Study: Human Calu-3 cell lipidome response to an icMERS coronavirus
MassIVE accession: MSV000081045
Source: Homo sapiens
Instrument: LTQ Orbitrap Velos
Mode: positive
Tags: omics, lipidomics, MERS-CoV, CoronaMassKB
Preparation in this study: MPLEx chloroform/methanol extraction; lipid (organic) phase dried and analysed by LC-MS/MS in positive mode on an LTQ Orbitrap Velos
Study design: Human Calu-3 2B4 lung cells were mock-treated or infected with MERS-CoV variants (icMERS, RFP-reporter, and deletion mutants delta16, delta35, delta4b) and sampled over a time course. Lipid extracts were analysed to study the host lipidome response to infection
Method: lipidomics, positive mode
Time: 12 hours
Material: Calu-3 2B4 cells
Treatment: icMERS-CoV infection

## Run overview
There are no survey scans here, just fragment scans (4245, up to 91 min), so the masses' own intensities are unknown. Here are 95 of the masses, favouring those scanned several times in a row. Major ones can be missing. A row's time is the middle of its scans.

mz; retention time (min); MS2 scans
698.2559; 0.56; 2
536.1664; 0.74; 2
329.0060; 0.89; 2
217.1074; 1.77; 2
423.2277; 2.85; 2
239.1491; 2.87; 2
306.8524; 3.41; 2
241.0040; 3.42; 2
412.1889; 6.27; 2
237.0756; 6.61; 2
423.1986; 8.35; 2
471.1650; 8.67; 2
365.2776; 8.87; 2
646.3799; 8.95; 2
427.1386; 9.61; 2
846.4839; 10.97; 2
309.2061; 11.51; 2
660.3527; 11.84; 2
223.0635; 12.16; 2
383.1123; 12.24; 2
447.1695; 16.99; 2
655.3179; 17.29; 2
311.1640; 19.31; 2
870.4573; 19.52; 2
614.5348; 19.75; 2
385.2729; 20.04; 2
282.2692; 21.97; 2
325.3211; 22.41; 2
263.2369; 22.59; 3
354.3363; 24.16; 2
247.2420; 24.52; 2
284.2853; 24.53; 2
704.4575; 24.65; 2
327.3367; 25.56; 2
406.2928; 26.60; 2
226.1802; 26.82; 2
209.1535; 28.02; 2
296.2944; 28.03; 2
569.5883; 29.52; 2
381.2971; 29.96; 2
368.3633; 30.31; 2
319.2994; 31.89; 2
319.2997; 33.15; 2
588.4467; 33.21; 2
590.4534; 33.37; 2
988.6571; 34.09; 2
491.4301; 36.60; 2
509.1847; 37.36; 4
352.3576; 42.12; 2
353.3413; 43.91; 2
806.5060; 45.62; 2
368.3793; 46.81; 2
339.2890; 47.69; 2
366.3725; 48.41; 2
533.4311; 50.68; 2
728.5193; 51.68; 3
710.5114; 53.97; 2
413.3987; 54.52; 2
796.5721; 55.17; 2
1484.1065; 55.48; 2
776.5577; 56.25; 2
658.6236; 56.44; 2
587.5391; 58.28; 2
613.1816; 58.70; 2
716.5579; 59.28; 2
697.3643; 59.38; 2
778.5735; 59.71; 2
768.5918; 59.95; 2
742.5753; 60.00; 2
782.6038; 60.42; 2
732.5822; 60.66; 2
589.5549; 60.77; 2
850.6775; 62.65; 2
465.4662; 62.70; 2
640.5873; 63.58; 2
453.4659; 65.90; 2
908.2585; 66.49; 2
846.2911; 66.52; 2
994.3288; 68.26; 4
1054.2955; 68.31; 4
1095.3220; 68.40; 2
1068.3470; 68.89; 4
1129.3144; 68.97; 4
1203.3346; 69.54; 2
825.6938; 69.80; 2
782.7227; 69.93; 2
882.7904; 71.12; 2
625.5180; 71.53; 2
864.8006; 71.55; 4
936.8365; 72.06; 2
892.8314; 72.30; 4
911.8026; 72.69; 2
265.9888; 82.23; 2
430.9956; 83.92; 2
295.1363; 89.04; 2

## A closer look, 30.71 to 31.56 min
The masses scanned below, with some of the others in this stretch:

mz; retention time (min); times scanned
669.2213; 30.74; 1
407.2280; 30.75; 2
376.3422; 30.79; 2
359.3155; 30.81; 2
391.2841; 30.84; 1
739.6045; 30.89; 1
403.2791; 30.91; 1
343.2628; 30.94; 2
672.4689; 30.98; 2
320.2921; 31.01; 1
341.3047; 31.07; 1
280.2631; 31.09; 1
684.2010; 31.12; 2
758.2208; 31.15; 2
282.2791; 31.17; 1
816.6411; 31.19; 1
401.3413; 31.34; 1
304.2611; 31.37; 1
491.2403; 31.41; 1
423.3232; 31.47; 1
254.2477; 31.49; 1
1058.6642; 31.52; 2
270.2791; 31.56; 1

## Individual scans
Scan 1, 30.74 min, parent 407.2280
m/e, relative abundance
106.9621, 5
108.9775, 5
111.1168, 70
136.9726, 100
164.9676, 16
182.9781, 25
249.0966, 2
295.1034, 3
Ion C20H39O4S2+, likely [M+H]+ of C20H38O4S2; structure open.
Ranked candidates for C20H38O4S2 [M+H]+: 26% CCCCC(CC)COC(=O)CSSCC(=O)OCC(CC)CCCC | 12% CC(C)CCCCCOC(=O)CSSCC(=O)OCCCCCC(C)C | 6% octyl 2-[(2-octoxy-2-oxoethyl)disulfanyl]acetate, CCCCCCCCOC(=O)CSSCC(=O)OCCCCCCCC | 56% something else
Peak assignments: m/z 182.9781 C4H7O4S2+ | m/z 164.9676 C4H5O3S2+ | m/z 136.9726 C3H5O2S2+ | m/z 111.1168 C8H15+ | m/z 108.9775 C2H5OS2+ | m/z 106.9621 C2H3OS2+

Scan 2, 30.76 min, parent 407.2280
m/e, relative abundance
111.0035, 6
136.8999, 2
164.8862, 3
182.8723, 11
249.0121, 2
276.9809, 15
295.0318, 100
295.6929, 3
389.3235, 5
Ion formula C20H39O4S2+; adduct and structure open. A better scan would help confirm this. Much of the strong signal is not assigned to this ion.

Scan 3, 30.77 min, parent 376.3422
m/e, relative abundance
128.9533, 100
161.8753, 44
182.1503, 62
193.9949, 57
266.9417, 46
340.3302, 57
Ion formula probably C21H46NO4+. A better scan would help confirm this.

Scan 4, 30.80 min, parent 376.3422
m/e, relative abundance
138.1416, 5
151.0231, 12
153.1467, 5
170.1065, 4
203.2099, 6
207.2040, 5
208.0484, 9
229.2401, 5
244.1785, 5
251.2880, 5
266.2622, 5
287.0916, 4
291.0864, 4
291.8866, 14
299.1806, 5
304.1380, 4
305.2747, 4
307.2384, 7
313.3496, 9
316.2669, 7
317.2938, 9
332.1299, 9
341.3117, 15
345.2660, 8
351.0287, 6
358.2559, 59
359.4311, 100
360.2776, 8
Ion formula probably C21H46NO4+. A better scan would help confirm this.

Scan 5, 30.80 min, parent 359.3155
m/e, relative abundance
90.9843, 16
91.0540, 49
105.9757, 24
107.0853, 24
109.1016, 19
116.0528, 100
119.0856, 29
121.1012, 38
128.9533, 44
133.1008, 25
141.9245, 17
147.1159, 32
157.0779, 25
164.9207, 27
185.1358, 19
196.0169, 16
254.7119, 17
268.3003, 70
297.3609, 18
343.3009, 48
Ion formula probably C21H43O4+. A better scan would help confirm this.

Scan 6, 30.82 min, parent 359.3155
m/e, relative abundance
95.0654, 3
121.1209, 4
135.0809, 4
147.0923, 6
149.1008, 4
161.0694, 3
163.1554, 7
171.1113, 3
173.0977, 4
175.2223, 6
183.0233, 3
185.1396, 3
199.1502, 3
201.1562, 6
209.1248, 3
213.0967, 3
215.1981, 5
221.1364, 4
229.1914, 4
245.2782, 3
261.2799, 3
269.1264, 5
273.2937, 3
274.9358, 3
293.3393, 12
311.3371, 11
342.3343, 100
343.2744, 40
Ion formula C21H43O4+; adduct and structure open. A better scan would help confirm this. Much of the strong signal is not assigned to this ion.

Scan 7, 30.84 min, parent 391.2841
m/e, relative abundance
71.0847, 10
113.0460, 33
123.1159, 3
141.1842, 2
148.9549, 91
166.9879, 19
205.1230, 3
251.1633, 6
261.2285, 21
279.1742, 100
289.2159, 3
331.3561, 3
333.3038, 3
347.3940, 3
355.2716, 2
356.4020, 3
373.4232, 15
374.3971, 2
Ion formula probably C24H39O4+. Much of the strong signal is not assigned to this ion.

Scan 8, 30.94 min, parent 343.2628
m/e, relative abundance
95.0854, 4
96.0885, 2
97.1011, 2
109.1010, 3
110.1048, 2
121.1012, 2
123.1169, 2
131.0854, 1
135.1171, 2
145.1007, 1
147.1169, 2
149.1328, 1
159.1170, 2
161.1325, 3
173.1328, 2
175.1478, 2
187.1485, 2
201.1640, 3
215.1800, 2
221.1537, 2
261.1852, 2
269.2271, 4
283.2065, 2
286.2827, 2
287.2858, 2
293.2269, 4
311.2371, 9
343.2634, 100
Tentatively the lipid FA 22:6 methyl ester (C23H34O2, [M+H]+).
Peak assignments: m/z 343.2634 precursor | m/z 311.2371 C22H31O+ (CH4O lost) | m/z 293.2269 C22H29+ | m/z 283.2065 C20H27O+ (C3H8O lost) | m/z 269.2271 C20H29+ (C3H6O2 lost) | m/z 261.1852 C17H25O2+ (C6H10 lost) | m/z 221.1537 C14H21O2+ (C9H14 lost) | m/z 215.1800 C16H23+ (C7H12O2 lost) | m/z 201.1640 C15H21+ (C8H14O2 lost) | m/z 187.1485 C14H19+ (C9H16O2 lost) | m/z 175.1478 C13H19+ (C10H16O2 lost) | m/z 173.1328 C13H17+ (C10H18O2 lost) | m/z 161.1325 C12H17+ (C11H18O2 lost) | m/z 159.1170 C12H15+ (C11H20O2 lost) | m/z 149.1328 C11H17+ (C12H18O2 lost) | m/z 147.1169 C11H15+ (C12H20O2 lost) | m/z 145.1007 C11H13+ (C12H22O2 lost) | m/z 135.1171 C10H15+ | m/z 131.0854 C10H11+ | m/z 123.1169 C9H15+ | m/z 121.1012 C9H13+ | m/z 109.1010 C8H13+ | m/z 97.1011 C7H13+ | m/z 95.0854 C7H11+

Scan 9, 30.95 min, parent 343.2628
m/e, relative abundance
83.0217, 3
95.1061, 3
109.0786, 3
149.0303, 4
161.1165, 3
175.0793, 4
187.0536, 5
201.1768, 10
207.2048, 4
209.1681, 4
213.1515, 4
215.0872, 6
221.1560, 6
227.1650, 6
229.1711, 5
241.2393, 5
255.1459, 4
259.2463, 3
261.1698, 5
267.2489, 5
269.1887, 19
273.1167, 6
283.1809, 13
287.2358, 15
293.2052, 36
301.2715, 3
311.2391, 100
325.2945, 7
Ion formula C23H35O2+; adduct and structure open. A better scan would help confirm this.

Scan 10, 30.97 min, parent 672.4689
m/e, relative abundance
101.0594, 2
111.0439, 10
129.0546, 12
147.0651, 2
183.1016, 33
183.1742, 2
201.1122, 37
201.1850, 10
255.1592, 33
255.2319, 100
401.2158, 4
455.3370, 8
Ion formula probably C36H66NO10+.
Peak assignments: m/z 455.3370 C26H47O6+ | m/z 255.2319 C16H31O2+ | m/z 255.1592 C14H23O4+ | m/z 201.1850 C12H25O2+ | m/z 201.1122 C10H17O4+ | m/z 183.1016 C10H15O3+ | m/z 129.0546 C6H9O3+ | m/z 111.0439 C6H7O2+

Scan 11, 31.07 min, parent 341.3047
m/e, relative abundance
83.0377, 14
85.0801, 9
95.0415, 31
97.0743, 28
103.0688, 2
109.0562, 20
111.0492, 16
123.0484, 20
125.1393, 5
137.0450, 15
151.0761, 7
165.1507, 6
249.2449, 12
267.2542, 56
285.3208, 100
Ion formula C21H41O3+; adduct and structure open. A better scan would help confirm this.

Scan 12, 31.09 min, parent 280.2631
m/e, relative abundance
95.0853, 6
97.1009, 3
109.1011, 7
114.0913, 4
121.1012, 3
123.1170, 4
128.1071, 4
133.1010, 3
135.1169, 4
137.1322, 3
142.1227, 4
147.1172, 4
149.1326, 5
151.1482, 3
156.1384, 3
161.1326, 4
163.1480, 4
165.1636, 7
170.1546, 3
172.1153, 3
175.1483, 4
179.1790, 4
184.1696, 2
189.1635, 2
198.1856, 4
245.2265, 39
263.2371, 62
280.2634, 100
Ion formula C18H34NO+; adduct and structure open.
Peak assignments: m/z 280.2634 precursor | m/z 263.2371 C18H31O+ (NH3 lost) | m/z 245.2265 C18H29+ (H2O + NH3 lost) | m/z 198.1856 C12H24NO+ (C6H10 lost) | m/z 179.1790 C13H23+ (C5H11NO lost) | m/z 170.1546 C10H20NO+ (C8H14 lost) | m/z 165.1636 C12H21+ (C6H13NO lost) | m/z 163.1480 C12H19+ (C6H15NO lost) | m/z 156.1384 C9H18NO+ (C9H16 lost) | m/z 151.1482 C11H19+ (C7H15NO lost) | m/z 149.1326 C11H17+ (C7H17NO lost) | m/z 147.1172 C11H15+ | m/z 142.1227 C8H16NO+ (C10H18 lost) | m/z 137.1322 C10H17+ (C8H17NO lost) | m/z 135.1169 C10H15+ (C8H19NO lost) | m/z 133.1010 C10H13+ | m/z 128.1071 C7H14NO+ (C11H20 lost) | m/z 123.1170 C9H15+ (C9H19NO lost) | m/z 121.1012 C9H13+ (C9H21NO lost) | m/z 114.0913 C6H12NO+ (C12H22 lost) | m/z 109.1011 C8H13+ (C10H21NO lost) | m/z 97.1009 C7H13+ (C11H21NO lost) | m/z 95.0853 C7H11+ (C11H23NO lost)

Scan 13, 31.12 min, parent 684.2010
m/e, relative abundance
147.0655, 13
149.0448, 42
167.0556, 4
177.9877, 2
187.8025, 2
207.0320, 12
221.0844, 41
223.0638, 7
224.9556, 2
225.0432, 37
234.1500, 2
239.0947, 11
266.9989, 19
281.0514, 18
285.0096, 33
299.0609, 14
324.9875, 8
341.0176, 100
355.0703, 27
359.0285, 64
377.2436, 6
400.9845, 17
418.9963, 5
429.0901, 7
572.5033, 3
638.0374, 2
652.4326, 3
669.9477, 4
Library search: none. Formula: undetermined. Low-mass fragments fit 149.0448 C5H9O5+, 147.0655 C6H11O4+.

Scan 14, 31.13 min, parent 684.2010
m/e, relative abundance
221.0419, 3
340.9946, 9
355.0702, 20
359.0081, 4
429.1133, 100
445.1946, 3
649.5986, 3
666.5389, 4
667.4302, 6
Likely siloxane background ion. A better scan would help confirm this.

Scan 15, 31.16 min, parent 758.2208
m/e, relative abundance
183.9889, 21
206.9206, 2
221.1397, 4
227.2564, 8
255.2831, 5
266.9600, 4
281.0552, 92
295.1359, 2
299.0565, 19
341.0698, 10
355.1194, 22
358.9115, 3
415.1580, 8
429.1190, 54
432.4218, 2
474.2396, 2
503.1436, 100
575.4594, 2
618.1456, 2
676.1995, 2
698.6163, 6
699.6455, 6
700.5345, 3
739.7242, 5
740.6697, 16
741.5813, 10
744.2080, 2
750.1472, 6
Likely siloxane background ion. A better scan would help confirm this.

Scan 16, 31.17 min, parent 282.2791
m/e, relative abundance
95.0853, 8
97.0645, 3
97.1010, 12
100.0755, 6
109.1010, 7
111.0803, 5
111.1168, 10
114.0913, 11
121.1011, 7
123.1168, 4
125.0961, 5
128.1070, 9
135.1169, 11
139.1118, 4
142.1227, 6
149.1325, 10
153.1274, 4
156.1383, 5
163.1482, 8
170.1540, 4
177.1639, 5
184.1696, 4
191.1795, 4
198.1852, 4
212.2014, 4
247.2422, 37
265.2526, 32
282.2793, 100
[M+H]+ of FA 18:1 amide, C18H35NO; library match, given at the level the spectrum supports. (fatty acid amide).
Peak assignments: m/z 282.2793 precursor | m/z 265.2526 C18H33O+ (NH3 lost) | m/z 247.2422 C18H31+ (H2O + NH3 lost) | m/z 212.2014 C13H26NO+ (C5H10 lost) | m/z 198.1852 C12H24NO+ (C6H12 lost) | m/z 184.1696 C11H22NO+ (C7H14 lost) | m/z 170.1540 C10H20NO+ (C8H16 lost) | m/z 156.1383 C9H18NO+ (C9H18 lost) | m/z 153.1274 C10H17O+ (C8H19N lost) | m/z 149.1325 C11H17+ | m/z 142.1227 C8H16NO+ (C10H20 lost) | m/z 139.1118 C9H15O+ (C9H21N lost) | m/z 135.1169 C10H15+ | m/z 128.1070 C7H14NO+ (C11H22 lost) | m/z 125.0961 C8H13O+ (C10H23N lost) | m/z 123.1168 C9H15+ (C9H21NO lost) | m/z 121.1011 C9H13+ | m/z 114.0913 C6H12NO+ (C12H24 lost) | m/z 111.1168 C8H15+ (C10H21NO lost) | m/z 111.0803 C7H11O+ (C11H25N lost) | m/z 109.1010 C8H13+ (C10H23NO lost) | m/z 100.0755 C5H10NO+ (C13H26 lost) | m/z 97.1010 C7H13+ (C11H23NO lost) | m/z 97.0645 C6H9O+ (C12H27N lost) | m/z 95.0853 C7H11+ (C11H25NO lost)

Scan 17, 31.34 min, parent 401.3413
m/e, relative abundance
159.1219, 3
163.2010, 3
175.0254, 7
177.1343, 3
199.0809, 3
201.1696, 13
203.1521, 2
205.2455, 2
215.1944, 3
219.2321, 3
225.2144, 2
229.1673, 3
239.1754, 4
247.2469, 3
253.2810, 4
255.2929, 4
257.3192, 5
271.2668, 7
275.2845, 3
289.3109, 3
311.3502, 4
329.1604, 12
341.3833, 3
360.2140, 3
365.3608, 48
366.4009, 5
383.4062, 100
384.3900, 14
Ion formula probably C27H45O2+. Much of the strong signal is not assigned to this ion.

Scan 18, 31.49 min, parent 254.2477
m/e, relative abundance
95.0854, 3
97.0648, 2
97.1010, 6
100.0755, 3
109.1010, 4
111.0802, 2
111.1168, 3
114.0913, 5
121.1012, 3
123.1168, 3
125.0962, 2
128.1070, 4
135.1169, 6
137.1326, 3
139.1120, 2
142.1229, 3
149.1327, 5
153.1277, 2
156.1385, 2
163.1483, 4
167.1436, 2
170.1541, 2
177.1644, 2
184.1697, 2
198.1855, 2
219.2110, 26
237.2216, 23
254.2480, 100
Ion C16H32NO+, likely [M+H]+ of C16H31NO; structure open. Likely class: Fatty Acyls.
Peak assignments: m/z 254.2480 precursor | m/z 237.2216 C16H29O+ (NH3 lost) | m/z 219.2110 C16H27+ (H2O + NH3 lost) | m/z 198.1855 C12H24NO+ (C4H8 lost) | m/z 184.1697 C11H22NO+ (C5H10 lost) | m/z 177.1644 C13H21+ | m/z 170.1541 C10H20NO+ (C6H12 lost) | m/z 167.1436 C11H19O+ (C5H13N lost) | m/z 156.1385 C9H18NO+ (C7H14 lost) | m/z 153.1277 C10H17O+ (C6H15N lost) | m/z 142.1229 C8H16NO+ (C8H16 lost) | m/z 139.1120 C9H15O+ (C7H17N lost) | m/z 137.1326 C10H17+ (C6H15NO lost) | m/z 135.1169 C10H15+ | m/z 128.1070 C7H14NO+ (C9H18 lost) | m/z 125.0962 C8H13O+ (C8H19N lost) | m/z 123.1168 C9H15+ (C7H17NO lost) | m/z 121.1012 C9H13+ | m/z 114.0913 C6H12NO+ (C10H20 lost) | m/z 111.1168 C8H15+ (C8H17NO lost) | m/z 111.0802 C7H11O+ (C9H21N lost) | m/z 109.1010 C8H13+ (C8H19NO lost) | m/z 100.0755 C5H10NO+ (C11H22 lost) | m/z 97.1010 C7H13+ (C9H19NO lost) | m/z 97.0648 C6H9O+ (C10H23N lost) | m/z 95.0854 C7H11+ (C9H21NO lost)

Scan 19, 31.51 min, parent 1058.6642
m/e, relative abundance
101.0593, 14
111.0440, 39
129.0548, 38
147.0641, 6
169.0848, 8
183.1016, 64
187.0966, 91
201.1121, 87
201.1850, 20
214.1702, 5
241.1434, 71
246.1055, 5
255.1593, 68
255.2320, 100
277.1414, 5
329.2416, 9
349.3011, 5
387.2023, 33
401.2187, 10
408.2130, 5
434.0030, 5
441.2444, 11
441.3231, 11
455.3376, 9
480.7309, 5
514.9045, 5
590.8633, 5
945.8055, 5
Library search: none. Formula: undetermined. Low-mass fragments fit 129.0548 C6H9O3+, 111.0440 C6H7O2+.

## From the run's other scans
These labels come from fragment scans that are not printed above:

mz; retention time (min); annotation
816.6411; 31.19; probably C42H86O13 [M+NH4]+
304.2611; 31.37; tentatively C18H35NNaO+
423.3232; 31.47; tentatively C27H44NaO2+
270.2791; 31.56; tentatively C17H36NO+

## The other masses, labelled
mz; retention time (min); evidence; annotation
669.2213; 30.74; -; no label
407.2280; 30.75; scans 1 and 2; probably C20H38O4S2 [M+H]+
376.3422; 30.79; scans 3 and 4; tentatively C21H46NO4+
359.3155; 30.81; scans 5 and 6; tentatively C21H43O4+
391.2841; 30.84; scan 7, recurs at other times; tentatively C24H39O4+ (the spectrum may be mixed) (perhaps background, or a peak's tail)
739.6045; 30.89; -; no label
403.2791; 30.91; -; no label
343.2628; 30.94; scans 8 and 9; tentatively FA 22:6 methyl ester, C23H34O2 [M+H]+
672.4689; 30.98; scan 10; tentatively C36H66NO10+
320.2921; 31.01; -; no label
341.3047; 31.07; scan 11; probably C21H41O3+
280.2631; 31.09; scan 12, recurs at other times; C18H34NO+ (perhaps background, or a peak's tail)
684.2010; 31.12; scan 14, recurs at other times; probably a siloxane background ion (perhaps background, or a peak's tail)
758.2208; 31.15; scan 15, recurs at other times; probably a siloxane background ion (perhaps background, or a peak's tail)
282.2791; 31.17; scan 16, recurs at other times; putatively FA 18:1 amide, C18H35NO [M+H]+, usually a lab contaminant (perhaps background, or a peak's tail)
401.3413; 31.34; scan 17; tentatively C27H45O2+ (the spectrum may be mixed)
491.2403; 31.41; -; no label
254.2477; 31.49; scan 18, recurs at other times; probably C16H31NO [M+H]+ (perhaps background, or a peak's tail)
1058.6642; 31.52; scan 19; no label